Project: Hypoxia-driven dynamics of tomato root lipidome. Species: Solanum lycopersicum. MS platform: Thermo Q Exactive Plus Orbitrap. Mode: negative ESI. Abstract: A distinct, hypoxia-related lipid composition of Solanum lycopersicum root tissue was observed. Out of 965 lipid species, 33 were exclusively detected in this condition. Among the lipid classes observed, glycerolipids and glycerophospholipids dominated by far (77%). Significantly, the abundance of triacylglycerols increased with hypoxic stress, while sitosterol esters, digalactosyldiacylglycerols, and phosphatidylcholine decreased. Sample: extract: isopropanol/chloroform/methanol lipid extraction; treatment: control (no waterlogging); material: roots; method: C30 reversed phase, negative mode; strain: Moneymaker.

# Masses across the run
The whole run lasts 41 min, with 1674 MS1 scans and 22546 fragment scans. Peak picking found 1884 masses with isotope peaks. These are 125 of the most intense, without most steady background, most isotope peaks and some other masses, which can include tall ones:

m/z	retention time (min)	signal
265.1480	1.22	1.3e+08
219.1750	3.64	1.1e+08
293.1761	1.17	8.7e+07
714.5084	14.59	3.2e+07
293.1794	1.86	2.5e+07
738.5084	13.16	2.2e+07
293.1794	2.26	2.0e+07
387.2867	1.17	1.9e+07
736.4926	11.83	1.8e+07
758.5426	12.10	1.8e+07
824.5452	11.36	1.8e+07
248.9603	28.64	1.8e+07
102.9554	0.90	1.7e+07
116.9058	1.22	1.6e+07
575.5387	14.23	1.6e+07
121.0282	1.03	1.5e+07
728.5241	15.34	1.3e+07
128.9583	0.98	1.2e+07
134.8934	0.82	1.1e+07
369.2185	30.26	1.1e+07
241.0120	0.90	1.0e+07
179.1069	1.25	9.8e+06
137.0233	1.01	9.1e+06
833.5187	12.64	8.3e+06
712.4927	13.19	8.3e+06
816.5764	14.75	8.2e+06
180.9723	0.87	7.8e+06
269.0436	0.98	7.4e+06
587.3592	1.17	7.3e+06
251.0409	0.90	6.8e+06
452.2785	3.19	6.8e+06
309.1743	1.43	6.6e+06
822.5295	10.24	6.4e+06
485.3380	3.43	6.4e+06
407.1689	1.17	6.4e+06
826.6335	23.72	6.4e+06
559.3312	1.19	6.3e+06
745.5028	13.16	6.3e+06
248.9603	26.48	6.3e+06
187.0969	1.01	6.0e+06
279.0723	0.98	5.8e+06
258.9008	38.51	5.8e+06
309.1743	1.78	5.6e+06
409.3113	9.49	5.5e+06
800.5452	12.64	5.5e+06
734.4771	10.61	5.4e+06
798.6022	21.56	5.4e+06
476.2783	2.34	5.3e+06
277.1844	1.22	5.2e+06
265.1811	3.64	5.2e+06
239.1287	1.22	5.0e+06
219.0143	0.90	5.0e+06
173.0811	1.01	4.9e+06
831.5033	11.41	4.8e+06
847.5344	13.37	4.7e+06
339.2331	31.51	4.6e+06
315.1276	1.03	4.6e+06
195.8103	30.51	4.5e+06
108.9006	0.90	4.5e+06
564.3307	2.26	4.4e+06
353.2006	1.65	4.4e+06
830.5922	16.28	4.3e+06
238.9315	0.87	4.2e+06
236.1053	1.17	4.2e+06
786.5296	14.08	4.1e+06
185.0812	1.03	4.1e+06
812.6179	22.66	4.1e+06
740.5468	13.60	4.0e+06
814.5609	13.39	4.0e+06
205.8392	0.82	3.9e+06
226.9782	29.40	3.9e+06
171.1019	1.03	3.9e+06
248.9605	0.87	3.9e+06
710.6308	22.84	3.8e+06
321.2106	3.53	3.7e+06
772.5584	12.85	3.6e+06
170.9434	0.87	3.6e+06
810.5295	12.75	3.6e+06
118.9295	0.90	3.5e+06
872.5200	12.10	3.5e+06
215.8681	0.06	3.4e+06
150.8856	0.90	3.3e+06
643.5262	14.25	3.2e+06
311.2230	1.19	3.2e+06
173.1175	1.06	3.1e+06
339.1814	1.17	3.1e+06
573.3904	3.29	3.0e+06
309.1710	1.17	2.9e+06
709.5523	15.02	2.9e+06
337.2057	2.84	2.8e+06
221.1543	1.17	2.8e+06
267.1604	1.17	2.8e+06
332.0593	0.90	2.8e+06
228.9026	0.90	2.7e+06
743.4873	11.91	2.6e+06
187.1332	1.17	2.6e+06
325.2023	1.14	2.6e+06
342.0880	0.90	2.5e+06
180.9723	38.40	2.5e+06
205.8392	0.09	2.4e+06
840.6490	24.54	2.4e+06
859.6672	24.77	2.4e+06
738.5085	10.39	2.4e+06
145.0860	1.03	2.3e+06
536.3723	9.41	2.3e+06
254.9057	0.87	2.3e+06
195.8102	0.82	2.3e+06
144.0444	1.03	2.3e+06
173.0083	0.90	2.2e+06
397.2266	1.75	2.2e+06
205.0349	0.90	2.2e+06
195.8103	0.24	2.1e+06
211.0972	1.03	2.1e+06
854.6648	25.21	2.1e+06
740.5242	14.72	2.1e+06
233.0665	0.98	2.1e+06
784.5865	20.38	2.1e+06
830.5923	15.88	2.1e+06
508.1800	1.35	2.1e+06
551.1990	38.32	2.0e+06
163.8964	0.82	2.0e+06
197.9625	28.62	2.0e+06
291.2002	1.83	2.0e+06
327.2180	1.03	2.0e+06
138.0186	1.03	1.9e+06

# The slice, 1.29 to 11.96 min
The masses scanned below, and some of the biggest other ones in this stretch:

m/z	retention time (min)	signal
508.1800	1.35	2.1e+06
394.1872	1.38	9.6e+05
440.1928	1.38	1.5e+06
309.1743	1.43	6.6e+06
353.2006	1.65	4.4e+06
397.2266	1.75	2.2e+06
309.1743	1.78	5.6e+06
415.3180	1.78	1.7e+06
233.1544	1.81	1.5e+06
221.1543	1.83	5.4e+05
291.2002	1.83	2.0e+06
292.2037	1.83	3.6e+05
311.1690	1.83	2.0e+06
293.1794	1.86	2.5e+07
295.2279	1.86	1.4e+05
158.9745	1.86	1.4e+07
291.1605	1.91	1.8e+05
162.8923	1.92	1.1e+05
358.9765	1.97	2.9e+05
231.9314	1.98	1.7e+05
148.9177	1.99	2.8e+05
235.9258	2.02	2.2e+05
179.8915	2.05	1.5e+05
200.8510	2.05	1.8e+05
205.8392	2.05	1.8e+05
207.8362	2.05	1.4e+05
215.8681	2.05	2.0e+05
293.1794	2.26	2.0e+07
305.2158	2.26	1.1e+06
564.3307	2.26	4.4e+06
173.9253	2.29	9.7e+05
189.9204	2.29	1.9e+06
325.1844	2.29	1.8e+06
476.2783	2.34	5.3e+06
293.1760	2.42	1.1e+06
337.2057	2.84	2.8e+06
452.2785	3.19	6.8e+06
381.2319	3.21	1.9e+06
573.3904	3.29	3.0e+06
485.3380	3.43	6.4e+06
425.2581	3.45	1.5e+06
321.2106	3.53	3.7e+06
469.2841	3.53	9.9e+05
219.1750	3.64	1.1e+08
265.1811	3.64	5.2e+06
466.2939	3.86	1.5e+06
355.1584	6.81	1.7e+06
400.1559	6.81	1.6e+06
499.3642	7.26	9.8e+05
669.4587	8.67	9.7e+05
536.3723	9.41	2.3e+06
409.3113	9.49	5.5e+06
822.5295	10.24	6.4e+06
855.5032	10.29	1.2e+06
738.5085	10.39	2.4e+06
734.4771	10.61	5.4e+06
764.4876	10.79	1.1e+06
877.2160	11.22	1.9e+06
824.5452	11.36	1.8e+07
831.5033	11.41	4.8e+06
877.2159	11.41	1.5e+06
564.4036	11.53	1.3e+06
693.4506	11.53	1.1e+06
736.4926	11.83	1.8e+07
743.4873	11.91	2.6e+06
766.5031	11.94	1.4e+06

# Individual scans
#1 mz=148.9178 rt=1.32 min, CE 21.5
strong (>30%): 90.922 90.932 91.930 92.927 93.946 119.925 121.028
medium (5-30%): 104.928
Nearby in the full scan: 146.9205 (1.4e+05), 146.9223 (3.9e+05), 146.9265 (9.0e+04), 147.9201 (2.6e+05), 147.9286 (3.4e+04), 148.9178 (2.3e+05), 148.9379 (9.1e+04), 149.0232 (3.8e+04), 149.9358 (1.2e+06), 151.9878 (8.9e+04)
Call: Likely inorganic or metal-containing ion.

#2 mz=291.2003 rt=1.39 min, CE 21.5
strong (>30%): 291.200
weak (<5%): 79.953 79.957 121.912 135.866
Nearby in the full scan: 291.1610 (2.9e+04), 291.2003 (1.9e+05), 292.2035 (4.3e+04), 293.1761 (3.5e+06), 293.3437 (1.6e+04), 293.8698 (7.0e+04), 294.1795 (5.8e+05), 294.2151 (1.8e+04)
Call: Ion formula probably C15H31O3S-. A better scan would help confirm this.

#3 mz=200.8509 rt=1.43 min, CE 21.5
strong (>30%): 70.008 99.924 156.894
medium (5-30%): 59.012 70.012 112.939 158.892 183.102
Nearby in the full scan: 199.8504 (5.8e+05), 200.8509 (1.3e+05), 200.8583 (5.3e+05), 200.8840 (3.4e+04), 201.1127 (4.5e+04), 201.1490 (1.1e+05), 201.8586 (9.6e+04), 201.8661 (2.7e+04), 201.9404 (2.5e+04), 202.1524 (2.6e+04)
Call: Likely inorganic or metal-containing ion. A better scan would help confirm this. The spectrum may be mixed.

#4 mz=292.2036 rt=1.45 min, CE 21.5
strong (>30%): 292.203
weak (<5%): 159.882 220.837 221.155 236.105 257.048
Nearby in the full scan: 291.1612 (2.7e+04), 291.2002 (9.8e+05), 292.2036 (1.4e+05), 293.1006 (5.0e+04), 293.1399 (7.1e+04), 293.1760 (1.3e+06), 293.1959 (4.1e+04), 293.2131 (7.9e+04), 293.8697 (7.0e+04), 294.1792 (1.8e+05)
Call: Composition C15H31O3S-; not identified further. The selected precursor is its M+1 isotope peak.

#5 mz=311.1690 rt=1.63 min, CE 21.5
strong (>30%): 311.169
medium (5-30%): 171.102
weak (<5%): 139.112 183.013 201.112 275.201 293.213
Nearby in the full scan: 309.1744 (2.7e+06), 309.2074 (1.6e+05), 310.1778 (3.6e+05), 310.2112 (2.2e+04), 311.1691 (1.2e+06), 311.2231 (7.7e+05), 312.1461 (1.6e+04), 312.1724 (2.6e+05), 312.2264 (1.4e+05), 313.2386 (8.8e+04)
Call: Ion formula probably C17H27O3S-. A better scan would help confirm this.
Peaks: 171.102 C9H15O3-; 183.013 C8H7O3S-; 311.169 C17H27O3S- (precursor)

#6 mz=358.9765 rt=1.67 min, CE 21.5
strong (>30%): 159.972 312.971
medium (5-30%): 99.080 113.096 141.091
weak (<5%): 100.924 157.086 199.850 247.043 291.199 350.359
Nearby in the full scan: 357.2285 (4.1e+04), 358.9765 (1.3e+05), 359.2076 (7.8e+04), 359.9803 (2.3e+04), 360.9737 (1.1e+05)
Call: Composition C14H10Cl3N2O3-; not identified further.
Peaks: 312.971 C13H8Cl3N2O-

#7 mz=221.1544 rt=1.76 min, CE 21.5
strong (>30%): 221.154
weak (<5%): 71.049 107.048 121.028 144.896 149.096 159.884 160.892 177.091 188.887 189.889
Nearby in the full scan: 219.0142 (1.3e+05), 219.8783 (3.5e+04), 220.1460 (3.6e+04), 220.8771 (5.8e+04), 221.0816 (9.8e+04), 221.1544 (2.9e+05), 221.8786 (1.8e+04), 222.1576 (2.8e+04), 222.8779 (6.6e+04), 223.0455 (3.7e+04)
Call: Ion formula probably C14H21O2-. A better scan would help confirm this.

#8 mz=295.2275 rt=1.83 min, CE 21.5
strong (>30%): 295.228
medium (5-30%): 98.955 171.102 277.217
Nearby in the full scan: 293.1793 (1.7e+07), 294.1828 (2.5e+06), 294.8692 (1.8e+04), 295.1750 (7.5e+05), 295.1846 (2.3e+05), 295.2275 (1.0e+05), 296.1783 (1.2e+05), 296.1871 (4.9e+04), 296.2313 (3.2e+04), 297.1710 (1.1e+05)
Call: Composition C18H31O3-; not identified further.
Peaks: 171.102 C9H15O3-; 277.217 C18H29O2-; 295.228 C18H31O3- (precursor)

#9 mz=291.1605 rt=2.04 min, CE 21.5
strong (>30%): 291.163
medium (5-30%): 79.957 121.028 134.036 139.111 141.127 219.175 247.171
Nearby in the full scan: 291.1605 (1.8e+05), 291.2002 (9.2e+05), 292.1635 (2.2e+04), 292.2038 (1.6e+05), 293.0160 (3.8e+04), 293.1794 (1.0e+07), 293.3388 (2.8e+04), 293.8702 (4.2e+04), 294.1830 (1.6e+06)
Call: Ion formula probably C17H23O4-. A better scan would help confirm this. The spectrum may be mixed.

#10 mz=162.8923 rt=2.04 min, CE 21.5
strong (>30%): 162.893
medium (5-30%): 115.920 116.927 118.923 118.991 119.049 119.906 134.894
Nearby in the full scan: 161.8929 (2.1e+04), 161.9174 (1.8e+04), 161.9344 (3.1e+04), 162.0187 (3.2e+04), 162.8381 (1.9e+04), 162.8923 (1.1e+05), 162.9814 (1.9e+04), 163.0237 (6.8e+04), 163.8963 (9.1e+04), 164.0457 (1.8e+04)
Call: Likely inorganic or metal-containing ion. The spectrum may be mixed.

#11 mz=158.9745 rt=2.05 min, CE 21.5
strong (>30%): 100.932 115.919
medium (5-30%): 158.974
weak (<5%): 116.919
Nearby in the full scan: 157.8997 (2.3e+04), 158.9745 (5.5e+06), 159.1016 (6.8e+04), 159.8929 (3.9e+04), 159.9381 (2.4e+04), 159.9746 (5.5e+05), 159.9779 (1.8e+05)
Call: Likely inorganic or metal-containing ion.

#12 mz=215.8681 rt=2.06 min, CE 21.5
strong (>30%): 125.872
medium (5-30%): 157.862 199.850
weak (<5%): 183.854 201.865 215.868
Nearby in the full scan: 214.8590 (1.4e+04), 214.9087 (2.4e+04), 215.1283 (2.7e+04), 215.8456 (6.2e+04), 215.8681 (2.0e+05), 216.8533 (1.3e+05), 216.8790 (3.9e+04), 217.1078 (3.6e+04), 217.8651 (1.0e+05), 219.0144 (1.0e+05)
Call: Likely inorganic or metal-containing ion.

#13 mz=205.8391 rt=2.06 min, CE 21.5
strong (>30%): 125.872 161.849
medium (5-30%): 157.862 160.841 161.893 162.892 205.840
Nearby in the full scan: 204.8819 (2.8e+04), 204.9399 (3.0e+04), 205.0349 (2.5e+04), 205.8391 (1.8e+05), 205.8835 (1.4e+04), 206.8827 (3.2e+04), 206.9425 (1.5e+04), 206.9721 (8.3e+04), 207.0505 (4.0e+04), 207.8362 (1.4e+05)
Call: Likely inorganic or metal-containing ion.

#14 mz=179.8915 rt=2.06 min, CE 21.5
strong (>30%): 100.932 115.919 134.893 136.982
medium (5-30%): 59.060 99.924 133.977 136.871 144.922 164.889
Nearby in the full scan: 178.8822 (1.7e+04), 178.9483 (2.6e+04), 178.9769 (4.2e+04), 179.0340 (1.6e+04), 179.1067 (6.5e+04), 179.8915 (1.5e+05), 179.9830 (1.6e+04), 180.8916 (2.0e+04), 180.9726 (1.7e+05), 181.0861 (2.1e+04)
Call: Likely inorganic or metal-containing ion.

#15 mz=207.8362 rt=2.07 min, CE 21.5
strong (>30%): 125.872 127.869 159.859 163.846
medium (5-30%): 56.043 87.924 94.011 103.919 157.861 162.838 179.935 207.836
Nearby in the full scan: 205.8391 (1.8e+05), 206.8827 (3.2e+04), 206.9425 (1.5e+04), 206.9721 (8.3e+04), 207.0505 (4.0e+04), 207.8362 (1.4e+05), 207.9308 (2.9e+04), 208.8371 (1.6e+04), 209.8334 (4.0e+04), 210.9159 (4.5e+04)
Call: Likely inorganic or metal-containing ion.

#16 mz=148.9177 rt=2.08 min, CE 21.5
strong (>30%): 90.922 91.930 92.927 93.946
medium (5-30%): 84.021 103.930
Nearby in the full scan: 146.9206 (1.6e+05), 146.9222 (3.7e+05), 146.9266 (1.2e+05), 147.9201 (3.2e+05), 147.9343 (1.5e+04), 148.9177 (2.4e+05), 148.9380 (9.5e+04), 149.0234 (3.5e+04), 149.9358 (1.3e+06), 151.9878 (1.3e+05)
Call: Likely inorganic or metal-containing ion.

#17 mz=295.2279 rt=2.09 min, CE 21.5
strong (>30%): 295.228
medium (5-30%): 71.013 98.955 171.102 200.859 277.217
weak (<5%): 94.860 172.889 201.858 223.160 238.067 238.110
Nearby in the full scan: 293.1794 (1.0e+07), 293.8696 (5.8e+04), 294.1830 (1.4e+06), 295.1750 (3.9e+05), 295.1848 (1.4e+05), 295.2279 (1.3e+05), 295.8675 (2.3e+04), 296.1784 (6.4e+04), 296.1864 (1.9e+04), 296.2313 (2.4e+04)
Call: Composition C18H31O3-; not identified further. The spectrum may be mixed.

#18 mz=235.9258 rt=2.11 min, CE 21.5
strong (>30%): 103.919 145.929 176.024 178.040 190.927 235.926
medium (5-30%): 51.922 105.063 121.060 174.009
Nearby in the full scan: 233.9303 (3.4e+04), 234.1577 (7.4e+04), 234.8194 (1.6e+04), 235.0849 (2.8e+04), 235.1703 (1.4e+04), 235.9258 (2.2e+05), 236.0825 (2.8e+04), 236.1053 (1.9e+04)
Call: Likely inorganic or metal-containing ion.

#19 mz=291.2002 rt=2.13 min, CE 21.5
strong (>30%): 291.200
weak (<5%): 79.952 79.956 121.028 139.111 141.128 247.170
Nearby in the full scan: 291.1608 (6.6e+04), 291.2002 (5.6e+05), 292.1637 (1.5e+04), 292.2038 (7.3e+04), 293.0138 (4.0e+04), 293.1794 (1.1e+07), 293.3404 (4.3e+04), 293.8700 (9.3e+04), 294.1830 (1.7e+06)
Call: Ion formula probably C15H31O3S-.

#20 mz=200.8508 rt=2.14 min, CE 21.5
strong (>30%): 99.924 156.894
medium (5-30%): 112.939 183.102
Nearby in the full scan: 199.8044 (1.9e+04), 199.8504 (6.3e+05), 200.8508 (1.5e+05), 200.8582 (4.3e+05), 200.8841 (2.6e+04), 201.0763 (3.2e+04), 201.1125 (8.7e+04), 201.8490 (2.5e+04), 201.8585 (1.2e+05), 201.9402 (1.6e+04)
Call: Likely inorganic or metal-containing ion. A better scan would help confirm this. The spectrum may be mixed.

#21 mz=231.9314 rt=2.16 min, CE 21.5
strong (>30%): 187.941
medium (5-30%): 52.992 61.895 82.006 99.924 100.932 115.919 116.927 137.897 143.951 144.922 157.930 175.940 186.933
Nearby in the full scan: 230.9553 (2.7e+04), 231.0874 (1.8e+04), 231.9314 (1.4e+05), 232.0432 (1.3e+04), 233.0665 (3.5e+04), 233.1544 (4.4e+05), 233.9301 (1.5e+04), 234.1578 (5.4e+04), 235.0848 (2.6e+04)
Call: Likely inorganic or metal-containing ion.

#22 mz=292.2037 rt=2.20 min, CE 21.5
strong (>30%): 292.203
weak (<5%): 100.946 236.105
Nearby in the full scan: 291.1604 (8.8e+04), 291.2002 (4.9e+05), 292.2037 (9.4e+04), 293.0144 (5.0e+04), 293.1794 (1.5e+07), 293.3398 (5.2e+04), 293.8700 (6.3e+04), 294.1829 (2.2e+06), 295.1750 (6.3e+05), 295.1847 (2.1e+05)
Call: Ion formula probably C15H31O3S-. The selected precursor is its M+1 isotope peak.

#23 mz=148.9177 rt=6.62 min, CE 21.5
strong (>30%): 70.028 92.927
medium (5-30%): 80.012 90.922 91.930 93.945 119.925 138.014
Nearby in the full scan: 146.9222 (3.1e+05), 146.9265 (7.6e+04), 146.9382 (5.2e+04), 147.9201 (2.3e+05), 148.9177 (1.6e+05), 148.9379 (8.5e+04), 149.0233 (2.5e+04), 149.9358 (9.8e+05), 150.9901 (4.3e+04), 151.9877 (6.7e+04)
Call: Likely inorganic or metal-containing ion.

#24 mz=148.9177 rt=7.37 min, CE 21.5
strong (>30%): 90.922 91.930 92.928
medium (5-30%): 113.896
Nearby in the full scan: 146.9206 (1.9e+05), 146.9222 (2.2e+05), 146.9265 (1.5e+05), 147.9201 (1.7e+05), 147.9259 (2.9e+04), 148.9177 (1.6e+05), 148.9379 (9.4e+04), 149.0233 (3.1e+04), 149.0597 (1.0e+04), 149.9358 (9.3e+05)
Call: Likely inorganic or metal-containing ion. A better scan would help confirm this.

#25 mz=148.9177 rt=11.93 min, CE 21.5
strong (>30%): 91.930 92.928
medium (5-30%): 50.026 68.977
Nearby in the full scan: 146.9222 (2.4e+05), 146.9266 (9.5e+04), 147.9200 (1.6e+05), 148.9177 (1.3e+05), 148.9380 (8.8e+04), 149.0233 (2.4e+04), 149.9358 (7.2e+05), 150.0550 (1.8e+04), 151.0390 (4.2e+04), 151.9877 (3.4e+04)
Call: Likely inorganic or metal-containing ion.

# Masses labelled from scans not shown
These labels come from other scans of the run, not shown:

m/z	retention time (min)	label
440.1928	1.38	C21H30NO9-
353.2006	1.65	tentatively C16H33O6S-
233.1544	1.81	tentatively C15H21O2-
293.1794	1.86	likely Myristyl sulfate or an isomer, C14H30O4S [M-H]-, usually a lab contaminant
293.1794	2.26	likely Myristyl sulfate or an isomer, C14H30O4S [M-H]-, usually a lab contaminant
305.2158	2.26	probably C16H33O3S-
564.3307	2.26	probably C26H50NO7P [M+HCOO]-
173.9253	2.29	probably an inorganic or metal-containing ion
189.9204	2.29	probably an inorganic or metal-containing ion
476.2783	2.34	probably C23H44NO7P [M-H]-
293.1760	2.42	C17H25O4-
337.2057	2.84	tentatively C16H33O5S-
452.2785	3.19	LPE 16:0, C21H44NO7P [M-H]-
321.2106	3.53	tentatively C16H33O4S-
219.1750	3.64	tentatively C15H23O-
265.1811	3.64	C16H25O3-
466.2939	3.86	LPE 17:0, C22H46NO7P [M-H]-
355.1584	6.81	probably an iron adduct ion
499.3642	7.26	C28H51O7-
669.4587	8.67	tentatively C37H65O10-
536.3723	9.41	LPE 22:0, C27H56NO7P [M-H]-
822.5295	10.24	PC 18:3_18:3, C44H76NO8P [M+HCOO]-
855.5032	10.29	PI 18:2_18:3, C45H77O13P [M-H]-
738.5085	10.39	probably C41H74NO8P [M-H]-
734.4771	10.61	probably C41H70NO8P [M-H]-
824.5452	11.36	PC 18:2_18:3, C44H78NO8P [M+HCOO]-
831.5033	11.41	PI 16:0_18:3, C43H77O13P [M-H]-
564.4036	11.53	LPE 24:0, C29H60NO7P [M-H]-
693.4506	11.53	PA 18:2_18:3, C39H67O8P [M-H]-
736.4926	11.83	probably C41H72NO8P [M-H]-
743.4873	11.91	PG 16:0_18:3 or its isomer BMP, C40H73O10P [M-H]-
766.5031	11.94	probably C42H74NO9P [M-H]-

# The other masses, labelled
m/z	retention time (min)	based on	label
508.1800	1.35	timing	probably [M+HCOO+HCOONa]- of the molecule that gives 440.1928 (C20H29NO7)
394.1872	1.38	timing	probably [M-H]- of the molecule that gives 440.1928 (C20H29NO7)
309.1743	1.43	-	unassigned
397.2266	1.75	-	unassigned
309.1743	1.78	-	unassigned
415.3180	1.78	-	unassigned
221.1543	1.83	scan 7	tentatively C14H21O2-
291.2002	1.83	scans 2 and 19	tentatively C15H31O3S-
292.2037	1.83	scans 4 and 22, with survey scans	probably an isotope peak of 291.2002
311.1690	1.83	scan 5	tentatively C17H27O3S-
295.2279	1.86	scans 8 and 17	C18H31O3-
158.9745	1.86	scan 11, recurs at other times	probably an inorganic or metal-containing ion (perhaps background, or a peak's tail)
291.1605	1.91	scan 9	tentatively C17H23O4- (the spectrum may be mixed)
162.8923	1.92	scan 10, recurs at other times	probably an inorganic or metal-containing ion (perhaps background, or a peak's tail)
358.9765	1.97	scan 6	C14H10Cl3N2O3-
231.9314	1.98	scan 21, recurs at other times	probably an inorganic or metal-containing ion (perhaps background, or a peak's tail)
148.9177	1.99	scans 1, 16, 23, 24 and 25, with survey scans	probably an isotope peak of 146.9206
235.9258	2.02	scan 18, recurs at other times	probably an inorganic or metal-containing ion (perhaps background, or a peak's tail)
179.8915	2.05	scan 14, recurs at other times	probably an inorganic or metal-containing ion (perhaps background, or a peak's tail)
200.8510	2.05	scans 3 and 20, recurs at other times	probably an inorganic or metal-containing ion (perhaps background, or a peak's tail)
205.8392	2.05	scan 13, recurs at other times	probably an inorganic or metal-containing ion (perhaps background, or a peak's tail)
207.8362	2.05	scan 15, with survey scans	probably an isotope peak of 205.8392
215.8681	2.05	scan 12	probably an inorganic or metal-containing ion
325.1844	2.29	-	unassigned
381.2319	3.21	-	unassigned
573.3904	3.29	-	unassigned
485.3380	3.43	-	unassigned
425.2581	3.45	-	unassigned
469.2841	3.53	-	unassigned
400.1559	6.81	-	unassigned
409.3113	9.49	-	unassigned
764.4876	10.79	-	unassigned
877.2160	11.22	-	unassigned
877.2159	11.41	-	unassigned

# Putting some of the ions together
- At 1.38 min, 3 masses probably come from one molecule, C20H29NO7: 440.1928 [M+HCOO]-, 394.1872 [M-H]- and 508.1800 [M+HCOO+HCOONa]-.